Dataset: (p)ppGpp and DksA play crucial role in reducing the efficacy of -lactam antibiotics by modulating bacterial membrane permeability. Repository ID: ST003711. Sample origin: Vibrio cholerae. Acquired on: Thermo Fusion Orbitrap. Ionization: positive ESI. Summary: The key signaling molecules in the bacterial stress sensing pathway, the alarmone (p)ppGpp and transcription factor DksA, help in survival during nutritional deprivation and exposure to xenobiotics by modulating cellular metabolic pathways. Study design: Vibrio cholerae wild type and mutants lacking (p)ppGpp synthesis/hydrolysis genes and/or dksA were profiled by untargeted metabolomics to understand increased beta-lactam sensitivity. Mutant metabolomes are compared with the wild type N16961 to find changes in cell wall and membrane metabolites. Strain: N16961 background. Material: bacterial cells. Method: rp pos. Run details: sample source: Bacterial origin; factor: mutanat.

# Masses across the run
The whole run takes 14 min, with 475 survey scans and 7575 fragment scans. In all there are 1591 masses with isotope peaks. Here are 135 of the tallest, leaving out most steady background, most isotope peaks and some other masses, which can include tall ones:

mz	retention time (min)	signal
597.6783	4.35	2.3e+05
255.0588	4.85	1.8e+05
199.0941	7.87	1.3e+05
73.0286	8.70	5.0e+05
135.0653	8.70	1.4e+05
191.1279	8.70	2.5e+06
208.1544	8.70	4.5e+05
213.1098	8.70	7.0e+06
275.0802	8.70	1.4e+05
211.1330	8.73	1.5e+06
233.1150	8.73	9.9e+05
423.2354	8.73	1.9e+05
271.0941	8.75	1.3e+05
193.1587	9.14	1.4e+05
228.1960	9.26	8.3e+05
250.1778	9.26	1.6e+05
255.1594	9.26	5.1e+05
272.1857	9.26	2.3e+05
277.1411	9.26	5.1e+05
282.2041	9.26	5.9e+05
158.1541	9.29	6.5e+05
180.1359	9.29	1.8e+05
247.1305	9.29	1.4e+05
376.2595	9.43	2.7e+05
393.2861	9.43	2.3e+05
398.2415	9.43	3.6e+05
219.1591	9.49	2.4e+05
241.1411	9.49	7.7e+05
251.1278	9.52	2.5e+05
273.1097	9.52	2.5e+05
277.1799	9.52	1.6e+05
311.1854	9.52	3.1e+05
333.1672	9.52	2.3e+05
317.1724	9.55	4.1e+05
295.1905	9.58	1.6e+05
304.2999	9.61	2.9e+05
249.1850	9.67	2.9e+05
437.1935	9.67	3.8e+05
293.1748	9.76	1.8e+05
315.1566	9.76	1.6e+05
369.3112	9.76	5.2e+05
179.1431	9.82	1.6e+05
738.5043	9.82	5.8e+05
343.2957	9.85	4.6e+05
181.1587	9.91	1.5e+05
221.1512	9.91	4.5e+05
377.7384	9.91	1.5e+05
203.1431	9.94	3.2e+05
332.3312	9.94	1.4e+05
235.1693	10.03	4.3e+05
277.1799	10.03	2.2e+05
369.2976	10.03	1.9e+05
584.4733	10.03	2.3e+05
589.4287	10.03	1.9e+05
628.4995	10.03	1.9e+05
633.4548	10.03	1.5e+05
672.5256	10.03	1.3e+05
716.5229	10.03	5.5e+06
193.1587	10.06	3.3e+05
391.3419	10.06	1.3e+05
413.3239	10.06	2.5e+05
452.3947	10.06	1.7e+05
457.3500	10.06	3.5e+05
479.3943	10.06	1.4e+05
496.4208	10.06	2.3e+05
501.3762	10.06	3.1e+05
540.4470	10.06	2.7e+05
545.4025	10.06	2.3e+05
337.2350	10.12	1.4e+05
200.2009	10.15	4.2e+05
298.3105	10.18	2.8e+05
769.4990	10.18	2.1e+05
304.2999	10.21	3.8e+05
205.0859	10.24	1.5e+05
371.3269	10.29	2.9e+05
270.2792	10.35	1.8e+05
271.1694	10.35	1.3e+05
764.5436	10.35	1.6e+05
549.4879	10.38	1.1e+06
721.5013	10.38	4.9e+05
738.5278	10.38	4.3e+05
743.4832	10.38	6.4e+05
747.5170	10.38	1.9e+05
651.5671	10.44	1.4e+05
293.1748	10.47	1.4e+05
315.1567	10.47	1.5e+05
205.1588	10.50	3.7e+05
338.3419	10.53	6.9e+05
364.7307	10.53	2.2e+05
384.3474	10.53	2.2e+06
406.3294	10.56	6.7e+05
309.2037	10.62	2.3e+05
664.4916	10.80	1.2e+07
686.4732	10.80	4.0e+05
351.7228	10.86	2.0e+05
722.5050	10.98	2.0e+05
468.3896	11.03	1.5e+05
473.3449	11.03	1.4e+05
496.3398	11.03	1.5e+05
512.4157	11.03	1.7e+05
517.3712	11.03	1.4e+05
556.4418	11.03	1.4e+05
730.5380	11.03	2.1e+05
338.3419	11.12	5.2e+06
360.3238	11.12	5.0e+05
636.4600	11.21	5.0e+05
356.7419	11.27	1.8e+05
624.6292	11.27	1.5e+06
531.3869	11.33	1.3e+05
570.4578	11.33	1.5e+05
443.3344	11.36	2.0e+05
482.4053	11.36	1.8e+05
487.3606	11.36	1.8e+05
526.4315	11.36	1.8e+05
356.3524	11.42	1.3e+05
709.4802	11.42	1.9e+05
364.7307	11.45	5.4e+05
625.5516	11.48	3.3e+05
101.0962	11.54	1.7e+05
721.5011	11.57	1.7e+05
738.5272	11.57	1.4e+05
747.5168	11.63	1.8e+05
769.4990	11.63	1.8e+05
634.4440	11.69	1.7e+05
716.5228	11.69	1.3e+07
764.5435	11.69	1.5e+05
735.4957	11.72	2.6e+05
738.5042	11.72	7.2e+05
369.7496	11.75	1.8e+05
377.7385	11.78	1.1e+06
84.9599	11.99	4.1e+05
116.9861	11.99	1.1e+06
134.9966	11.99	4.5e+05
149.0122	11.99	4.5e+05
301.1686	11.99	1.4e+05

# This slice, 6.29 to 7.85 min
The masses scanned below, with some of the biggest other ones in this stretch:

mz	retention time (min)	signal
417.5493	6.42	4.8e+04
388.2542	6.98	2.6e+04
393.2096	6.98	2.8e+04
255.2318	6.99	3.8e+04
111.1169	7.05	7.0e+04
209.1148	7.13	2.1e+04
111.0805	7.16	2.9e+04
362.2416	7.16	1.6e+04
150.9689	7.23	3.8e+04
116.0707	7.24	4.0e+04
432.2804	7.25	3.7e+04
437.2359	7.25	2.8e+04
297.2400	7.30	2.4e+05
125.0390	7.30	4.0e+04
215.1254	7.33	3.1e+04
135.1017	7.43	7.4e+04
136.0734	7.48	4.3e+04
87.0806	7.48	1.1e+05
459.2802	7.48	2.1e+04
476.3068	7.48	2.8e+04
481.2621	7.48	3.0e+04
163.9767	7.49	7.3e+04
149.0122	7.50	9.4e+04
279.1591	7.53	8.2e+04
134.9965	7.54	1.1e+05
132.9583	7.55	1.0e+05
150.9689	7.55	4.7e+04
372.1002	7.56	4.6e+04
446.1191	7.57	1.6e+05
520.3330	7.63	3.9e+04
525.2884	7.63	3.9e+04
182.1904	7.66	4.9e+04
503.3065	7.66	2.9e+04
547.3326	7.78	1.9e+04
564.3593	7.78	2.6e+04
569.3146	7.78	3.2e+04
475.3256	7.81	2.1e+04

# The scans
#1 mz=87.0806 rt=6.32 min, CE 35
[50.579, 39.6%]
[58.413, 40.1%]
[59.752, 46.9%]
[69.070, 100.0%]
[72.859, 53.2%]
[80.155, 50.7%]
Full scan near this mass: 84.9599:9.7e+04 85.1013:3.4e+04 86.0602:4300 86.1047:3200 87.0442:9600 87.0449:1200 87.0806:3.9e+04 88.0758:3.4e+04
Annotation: Composition C5H11O+; not identified further. A better scan would help confirm this. Much of the strong signal is not assigned to this ion.

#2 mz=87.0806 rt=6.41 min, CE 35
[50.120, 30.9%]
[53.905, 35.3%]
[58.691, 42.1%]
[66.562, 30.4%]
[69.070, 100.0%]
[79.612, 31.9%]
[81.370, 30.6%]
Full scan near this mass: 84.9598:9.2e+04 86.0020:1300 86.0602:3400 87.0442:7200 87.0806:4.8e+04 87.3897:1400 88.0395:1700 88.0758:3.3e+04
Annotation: Composition C5H11O+; not identified further. Much of the strong signal is not assigned to this ion.

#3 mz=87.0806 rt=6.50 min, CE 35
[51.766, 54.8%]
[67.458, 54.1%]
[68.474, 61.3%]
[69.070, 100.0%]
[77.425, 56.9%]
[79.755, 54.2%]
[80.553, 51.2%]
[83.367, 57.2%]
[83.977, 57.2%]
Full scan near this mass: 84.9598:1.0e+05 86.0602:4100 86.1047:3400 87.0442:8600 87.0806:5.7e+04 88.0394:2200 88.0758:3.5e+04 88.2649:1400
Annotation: Composition C5H11O+; not identified further. Much of the strong signal is not assigned to this ion.

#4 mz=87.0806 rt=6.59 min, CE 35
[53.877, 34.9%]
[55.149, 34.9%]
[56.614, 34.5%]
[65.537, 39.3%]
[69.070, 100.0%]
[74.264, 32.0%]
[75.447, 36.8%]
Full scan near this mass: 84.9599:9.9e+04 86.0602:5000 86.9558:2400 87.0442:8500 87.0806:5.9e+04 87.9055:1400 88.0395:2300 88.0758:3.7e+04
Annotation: Composition C5H11O+; not identified further. A better scan would help confirm this. Much of the strong signal is not assigned to this ion.

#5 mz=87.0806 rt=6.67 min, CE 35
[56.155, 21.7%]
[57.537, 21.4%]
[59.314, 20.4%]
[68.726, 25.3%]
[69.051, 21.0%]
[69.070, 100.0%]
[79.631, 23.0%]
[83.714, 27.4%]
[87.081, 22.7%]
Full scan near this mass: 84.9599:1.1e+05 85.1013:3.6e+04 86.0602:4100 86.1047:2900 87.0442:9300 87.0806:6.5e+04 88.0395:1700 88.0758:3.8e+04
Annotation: Composition C5H11O+; not identified further. A better scan would help confirm this. Much of the strong signal is not assigned to this ion.

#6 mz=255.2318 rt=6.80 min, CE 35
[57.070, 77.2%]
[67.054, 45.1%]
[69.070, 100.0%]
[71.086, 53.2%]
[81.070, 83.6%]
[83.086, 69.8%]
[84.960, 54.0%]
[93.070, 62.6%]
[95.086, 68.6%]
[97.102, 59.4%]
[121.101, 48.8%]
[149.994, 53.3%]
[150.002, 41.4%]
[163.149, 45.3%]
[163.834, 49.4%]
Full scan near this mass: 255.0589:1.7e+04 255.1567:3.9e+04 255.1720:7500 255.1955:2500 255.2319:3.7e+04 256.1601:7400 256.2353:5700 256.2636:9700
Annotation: Likely formula C16H30O2 ([M+H]+, ion C16H31O2+). (p = 0.81) The spectrum may be mixed.
Assigned peaks:
  121.101: C9H13+
  97.102: C7H13+ loss of C9H18O2
  95.086: C7H11+ loss of C9H20O2
  93.070: C7H9+
  83.086: C6H11+ loss of C10H20O2
  81.070: C6H9+ loss of C10H22O2
  71.086: C5H11+ loss of C11H20O2
  69.070: C5H9+ loss of C11H22O2
  67.054: C5H7+ loss of C11H24O2
  57.070: C4H9+ loss of C12H22O2

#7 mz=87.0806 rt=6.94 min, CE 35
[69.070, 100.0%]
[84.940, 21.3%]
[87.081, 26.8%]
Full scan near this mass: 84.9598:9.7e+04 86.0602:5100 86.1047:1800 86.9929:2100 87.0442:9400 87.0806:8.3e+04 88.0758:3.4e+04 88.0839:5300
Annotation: Composition C5H11O+; not identified further. (p = 1.00).
Possible structures for C5H10O [M+H]+ (probability):
  Cyclopentanol, OC1CCCC1: 0.07
  2-methyl-3-buten-2-ol, C=CC(C)(C)O: 0.07
  2-Methyltetrahydrofuran, CC1CCCO1: 0.04
  other: 0.82
Assigned peaks:
  87.081: precursor
  69.070: C5H9+ loss of H2O

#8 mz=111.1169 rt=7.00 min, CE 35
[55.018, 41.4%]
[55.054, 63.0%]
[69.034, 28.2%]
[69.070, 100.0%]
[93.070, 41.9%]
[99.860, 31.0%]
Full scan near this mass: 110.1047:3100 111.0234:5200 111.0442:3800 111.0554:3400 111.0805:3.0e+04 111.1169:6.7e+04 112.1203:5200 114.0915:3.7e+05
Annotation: Composition C8H15+; not identified further. A better scan would help confirm this. (p = 0.98).
Assigned peaks:
  69.070: C5H9+ loss of C3H6
  55.054: C4H7+ loss of C4H8

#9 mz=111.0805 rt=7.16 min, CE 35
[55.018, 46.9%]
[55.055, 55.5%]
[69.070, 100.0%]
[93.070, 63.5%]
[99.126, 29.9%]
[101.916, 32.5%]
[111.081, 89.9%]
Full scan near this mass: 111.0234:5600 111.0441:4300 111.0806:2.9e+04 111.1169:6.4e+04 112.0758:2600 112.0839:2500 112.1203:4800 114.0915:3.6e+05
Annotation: Composition C7H11O+; not identified further. May be an in-source fragment. (p = 1.00).
Assigned peaks:
  111.081: precursor
  93.070: C7H9+ loss of H2O
  69.070: C5H9+ loss of C2H2O
  55.055: C4H7+ loss of C3H4O
  55.018: C3H3O+ loss of C4H8

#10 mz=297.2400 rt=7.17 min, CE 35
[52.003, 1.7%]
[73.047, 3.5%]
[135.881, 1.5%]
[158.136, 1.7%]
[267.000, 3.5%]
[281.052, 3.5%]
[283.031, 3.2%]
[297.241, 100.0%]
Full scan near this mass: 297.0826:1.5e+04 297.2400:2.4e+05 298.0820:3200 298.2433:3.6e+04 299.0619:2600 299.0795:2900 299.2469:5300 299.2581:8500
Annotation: Composition C16H34NaO3+; not identified further. This ion alone may not settle the call.

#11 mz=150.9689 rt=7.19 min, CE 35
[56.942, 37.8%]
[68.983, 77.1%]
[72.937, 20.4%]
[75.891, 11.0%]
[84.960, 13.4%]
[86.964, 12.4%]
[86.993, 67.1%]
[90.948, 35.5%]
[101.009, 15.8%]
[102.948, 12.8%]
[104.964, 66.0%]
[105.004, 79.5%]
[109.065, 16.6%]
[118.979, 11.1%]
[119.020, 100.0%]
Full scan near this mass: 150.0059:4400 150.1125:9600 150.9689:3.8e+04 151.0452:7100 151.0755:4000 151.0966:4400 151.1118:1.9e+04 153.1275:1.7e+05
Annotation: Likely iron adduct ion: FeC2H7O4+. (p = 0.97) The spectrum may be mixed.

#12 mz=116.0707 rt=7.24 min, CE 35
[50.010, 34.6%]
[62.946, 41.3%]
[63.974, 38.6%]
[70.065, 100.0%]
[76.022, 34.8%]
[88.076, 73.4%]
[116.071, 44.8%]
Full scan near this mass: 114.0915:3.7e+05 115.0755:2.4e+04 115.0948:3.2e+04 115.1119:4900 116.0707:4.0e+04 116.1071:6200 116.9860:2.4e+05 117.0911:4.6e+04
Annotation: Likely formula C5H9NO2 ([M+H]+, ion C5H10NO2+). (p = 0.74). Likely class: Carboxylic acids and derivatives.
Possible structures (probability):
  N-Lactoyl ethanolamine, CC(O)C(=O)NCCO as [M+H-H2O]+: 0.18
  NC(CCCO)C(=O)O as [M+H-H2O]+: 0.05
  N-Formylmorpholine, O=CN1CCOCC1 as [M+H]+: 0.04
  other: 0.73
Assigned peaks:
  116.071: precursor
  88.076: C4H10NO+ loss of CO
  70.065: C4H8N+ loss of CH2O2

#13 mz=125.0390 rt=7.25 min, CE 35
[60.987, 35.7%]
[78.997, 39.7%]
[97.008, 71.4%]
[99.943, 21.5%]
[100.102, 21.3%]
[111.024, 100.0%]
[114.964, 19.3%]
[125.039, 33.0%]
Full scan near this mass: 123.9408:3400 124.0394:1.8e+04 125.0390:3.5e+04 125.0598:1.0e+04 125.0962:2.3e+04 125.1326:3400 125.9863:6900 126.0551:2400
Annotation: Likely aluminium adduct ion: AlC2H10O4+. (p = 0.86) The spectrum may be mixed.

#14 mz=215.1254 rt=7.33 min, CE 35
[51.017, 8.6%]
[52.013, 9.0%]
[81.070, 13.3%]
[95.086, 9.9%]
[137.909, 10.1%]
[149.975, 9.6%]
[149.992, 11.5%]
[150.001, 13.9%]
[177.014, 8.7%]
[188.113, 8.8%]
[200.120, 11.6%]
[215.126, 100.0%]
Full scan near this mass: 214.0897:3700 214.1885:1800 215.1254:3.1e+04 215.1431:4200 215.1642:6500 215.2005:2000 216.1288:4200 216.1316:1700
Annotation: Ion formula probably C9H20NaO4+. This ion alone may not settle the call.

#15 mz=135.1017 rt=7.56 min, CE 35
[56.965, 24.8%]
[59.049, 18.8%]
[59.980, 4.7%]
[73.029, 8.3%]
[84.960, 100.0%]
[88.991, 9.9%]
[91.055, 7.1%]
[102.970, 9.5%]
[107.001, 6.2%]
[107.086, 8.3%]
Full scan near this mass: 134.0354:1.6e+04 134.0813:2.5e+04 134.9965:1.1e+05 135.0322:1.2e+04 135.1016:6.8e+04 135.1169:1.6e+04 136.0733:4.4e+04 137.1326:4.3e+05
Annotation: Ion formula probably C6H15O3+. Much of the strong signal is not assigned to this ion. The spectrum may be mixed.

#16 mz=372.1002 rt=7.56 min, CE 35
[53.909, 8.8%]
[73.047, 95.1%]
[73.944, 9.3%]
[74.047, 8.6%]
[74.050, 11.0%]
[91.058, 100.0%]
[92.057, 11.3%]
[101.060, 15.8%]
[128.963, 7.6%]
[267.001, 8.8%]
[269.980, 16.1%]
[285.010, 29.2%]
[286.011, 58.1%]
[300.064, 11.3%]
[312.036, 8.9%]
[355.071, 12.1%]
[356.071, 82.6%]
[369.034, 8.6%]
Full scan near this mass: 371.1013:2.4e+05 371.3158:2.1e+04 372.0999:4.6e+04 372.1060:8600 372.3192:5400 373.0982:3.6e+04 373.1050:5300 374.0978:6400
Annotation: Fragments with one fitting formula: 101.060 C5H9O2+. No confident formula. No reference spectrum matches.

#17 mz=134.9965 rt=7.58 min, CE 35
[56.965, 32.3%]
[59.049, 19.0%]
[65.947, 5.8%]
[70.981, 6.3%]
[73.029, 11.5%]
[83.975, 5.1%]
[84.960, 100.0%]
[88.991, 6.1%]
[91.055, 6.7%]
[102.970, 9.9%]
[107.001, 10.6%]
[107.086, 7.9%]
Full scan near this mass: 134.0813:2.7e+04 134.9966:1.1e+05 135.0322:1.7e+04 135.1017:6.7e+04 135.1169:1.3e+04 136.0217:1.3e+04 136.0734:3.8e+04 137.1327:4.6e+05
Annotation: Reads as metal adduct ion. (p = 0.85) The spectrum may be mixed.

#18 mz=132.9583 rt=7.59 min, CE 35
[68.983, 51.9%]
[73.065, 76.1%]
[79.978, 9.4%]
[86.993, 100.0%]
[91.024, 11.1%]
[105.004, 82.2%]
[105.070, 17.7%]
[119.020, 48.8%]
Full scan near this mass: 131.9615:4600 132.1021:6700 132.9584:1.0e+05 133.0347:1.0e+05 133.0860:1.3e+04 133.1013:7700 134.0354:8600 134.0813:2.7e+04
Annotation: No confident formula. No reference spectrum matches. The spectrum may be mixed.

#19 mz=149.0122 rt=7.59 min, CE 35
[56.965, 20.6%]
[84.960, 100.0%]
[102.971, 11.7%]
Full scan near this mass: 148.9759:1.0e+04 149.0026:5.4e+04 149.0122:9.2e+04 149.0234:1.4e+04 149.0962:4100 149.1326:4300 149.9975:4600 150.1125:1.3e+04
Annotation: Likely calcium adduct ion: CaC3H9O4+. (p = 0.96)

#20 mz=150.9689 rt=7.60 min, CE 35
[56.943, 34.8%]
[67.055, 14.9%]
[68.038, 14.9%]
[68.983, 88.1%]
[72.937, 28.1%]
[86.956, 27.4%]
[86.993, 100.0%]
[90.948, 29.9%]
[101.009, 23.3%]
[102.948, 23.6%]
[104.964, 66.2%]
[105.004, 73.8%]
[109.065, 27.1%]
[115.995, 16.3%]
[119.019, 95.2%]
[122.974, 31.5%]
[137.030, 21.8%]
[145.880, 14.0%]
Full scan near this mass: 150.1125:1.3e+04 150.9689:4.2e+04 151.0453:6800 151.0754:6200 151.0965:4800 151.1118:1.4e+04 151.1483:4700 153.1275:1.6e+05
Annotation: Likely iron adduct ion: FeC2H7O4+. (p = 0.97)

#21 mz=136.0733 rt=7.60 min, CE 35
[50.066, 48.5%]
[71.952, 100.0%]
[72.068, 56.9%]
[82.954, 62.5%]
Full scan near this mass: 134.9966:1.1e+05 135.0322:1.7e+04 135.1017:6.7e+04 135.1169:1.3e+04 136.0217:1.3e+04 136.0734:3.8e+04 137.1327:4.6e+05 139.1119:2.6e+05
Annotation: Ion formula probably C6H11NNaO+.

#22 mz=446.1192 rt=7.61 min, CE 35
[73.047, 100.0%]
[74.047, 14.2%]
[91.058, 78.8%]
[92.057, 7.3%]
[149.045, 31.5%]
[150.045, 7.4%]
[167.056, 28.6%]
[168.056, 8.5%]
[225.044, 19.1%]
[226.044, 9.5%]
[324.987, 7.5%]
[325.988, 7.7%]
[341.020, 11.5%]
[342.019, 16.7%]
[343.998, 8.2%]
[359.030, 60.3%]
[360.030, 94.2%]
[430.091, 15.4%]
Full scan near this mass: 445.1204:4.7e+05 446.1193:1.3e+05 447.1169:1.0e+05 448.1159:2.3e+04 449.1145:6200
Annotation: Reads as siloxane background ion. (p = 0.95)

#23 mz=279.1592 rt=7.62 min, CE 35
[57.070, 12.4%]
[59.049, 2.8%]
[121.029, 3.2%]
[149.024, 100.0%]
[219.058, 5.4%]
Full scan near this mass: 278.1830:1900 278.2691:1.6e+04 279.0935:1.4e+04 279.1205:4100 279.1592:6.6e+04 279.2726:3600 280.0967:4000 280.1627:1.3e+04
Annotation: Likely Dibutyl phthalate, CCCCOC(=O)c1ccccc1C(=O)OCCCC or a close isomer (C16H22O4, [M+H]+). (p = 0.82). Likely class: Benzene and substituted derivatives.
Assigned peaks:
  149.024: C8H5O3+ loss of C8H18O
  57.070: C4H9+

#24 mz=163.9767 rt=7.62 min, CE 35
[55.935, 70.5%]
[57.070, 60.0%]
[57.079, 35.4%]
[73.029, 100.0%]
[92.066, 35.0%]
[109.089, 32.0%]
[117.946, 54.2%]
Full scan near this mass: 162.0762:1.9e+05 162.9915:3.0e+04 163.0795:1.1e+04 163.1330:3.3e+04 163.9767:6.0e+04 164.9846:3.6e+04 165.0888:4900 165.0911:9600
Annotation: Likely iron adduct ion: FeC3H8O4+. A better scan would help confirm this. (p = 0.83)

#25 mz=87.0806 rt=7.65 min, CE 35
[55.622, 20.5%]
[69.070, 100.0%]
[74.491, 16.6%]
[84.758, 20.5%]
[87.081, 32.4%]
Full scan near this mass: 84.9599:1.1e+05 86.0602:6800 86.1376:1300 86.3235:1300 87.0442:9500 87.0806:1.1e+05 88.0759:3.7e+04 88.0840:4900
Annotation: Composition C5H11O+; not identified further. A better scan would help confirm this. (p = 0.98).
Possible structures for C5H10O [M+H]+ (probability):
  Cyclopentanol, OC1CCCC1: 0.28
  2-methyl-3-buten-2-ol, C=CC(C)(C)O: 0.05
  3-Methyl-3-buten-2-ol, (R)-, C=C(C)C(C)O: 0.03
  other: 0.64
Assigned peaks:
  87.081: precursor
  69.070: C5H9+ loss of H2O

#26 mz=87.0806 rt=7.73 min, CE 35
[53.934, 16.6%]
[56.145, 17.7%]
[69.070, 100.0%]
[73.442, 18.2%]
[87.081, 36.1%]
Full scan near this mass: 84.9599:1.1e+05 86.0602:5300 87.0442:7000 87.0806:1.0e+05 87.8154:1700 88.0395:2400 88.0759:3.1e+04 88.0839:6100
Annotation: Composition C5H11O+; not identified further. (p = 1.00).
Possible structures for C5H10O [M+H]+ (probability):
  Cyclopentanol, OC1CCCC1: 0.07
  2-methyl-3-buten-2-ol, C=CC(C)(C)O: 0.05
  other: 0.88
Assigned peaks:
  87.081: precursor
  69.070: C5H9+ loss of H2O

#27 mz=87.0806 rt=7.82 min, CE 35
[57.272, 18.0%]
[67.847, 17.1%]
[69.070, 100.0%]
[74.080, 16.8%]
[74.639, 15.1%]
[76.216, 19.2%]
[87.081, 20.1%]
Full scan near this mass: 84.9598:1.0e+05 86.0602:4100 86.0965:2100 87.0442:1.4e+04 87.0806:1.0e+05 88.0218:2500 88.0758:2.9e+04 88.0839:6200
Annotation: Composition C5H11O+; not identified further. (p = 1.00).
Possible structures for C5H10O [M+H]+ (probability):
  Cyclopentanol, OC1CCCC1: 0.07
  2-methyl-3-buten-2-ol, C=CC(C)(C)O: 0.07
  other: 0.86
Assigned peaks:
  87.081: precursor
  69.070: C5H9+ loss of H2O

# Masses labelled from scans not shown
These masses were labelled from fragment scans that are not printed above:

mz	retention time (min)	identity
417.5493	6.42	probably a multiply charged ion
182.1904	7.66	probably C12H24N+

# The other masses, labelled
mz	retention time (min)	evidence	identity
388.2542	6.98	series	likely a PEG-type polymer or detergent, one of a series with steps of C2H4O
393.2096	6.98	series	likely a PEG-type polymer or detergent, one of a series with steps of C2H4O
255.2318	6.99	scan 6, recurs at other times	probably C16H30O2 [M+H]+ (the spectrum may be mixed) (perhaps background, or a peak's tail)
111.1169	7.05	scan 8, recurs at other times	probably C8H15+ (perhaps background, or a peak's tail)
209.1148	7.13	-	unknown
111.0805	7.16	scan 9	C7H11O+
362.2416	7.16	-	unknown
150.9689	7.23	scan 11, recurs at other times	probably an iron adduct ion (perhaps background, or a peak's tail)
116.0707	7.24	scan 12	probably C5H9NO2 [M+H]+
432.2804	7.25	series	likely a PEG-type polymer or detergent, one of a series with steps of C2H4O
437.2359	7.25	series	likely a PEG-type polymer or detergent, one of a series with steps of C2H4O
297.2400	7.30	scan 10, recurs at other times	probably C16H34NaO3+ (perhaps background, or a peak's tail)
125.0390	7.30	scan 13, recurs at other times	probably an aluminium adduct ion (perhaps background, or a peak's tail)
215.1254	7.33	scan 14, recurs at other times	tentatively C9H20NaO4+ (perhaps background, or a peak's tail)
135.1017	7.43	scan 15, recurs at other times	tentatively C6H15O3+ (the spectrum may be mixed) (perhaps background, or a peak's tail)
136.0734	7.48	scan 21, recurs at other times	tentatively C6H11NNaO+ (perhaps background, or a peak's tail)
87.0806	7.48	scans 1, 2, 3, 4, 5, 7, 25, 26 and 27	probably C5H11O+ (the spectrum may be mixed)
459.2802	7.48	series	likely a PEG-type polymer or detergent, one of a series with steps of C2H4O
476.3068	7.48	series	likely a PEG-type polymer or detergent, one of a series with steps of C2H4O
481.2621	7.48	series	likely a PEG-type polymer or detergent, one of a series with steps of C2H4O
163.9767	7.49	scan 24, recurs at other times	probably an iron adduct ion (perhaps background, or a peak's tail)
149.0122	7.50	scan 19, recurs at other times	probably a calcium adduct ion (perhaps background, or a peak's tail)
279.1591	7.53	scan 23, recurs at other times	likely Dibutyl phthalate or an isomer, C16H22O4 [M+H]+, usually a lab contaminant (perhaps background, or a peak's tail)
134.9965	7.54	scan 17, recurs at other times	probably a metal adduct ion (perhaps background, or a peak's tail)
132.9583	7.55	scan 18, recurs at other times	unknown (perhaps background, or a peak's tail)
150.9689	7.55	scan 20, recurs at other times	probably an iron adduct ion (perhaps background, or a peak's tail)
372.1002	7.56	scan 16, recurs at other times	unknown (perhaps background, or a peak's tail)
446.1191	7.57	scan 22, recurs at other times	probably a siloxane background ion (perhaps background, or a peak's tail)
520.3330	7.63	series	likely a PEG-type polymer or detergent, one of a series with steps of C2H4O
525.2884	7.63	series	likely a PEG-type polymer or detergent, one of a series with steps of C2H4O
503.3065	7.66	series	likely a PEG-type polymer or detergent, one of a series with steps of C2H4O
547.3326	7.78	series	likely a PEG-type polymer or detergent, one of a series with steps of C2H4O
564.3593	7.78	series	likely a PEG-type polymer or detergent, one of a series with steps of C2H4O
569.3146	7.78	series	likely a PEG-type polymer or detergent, one of a series with steps of C2H4O
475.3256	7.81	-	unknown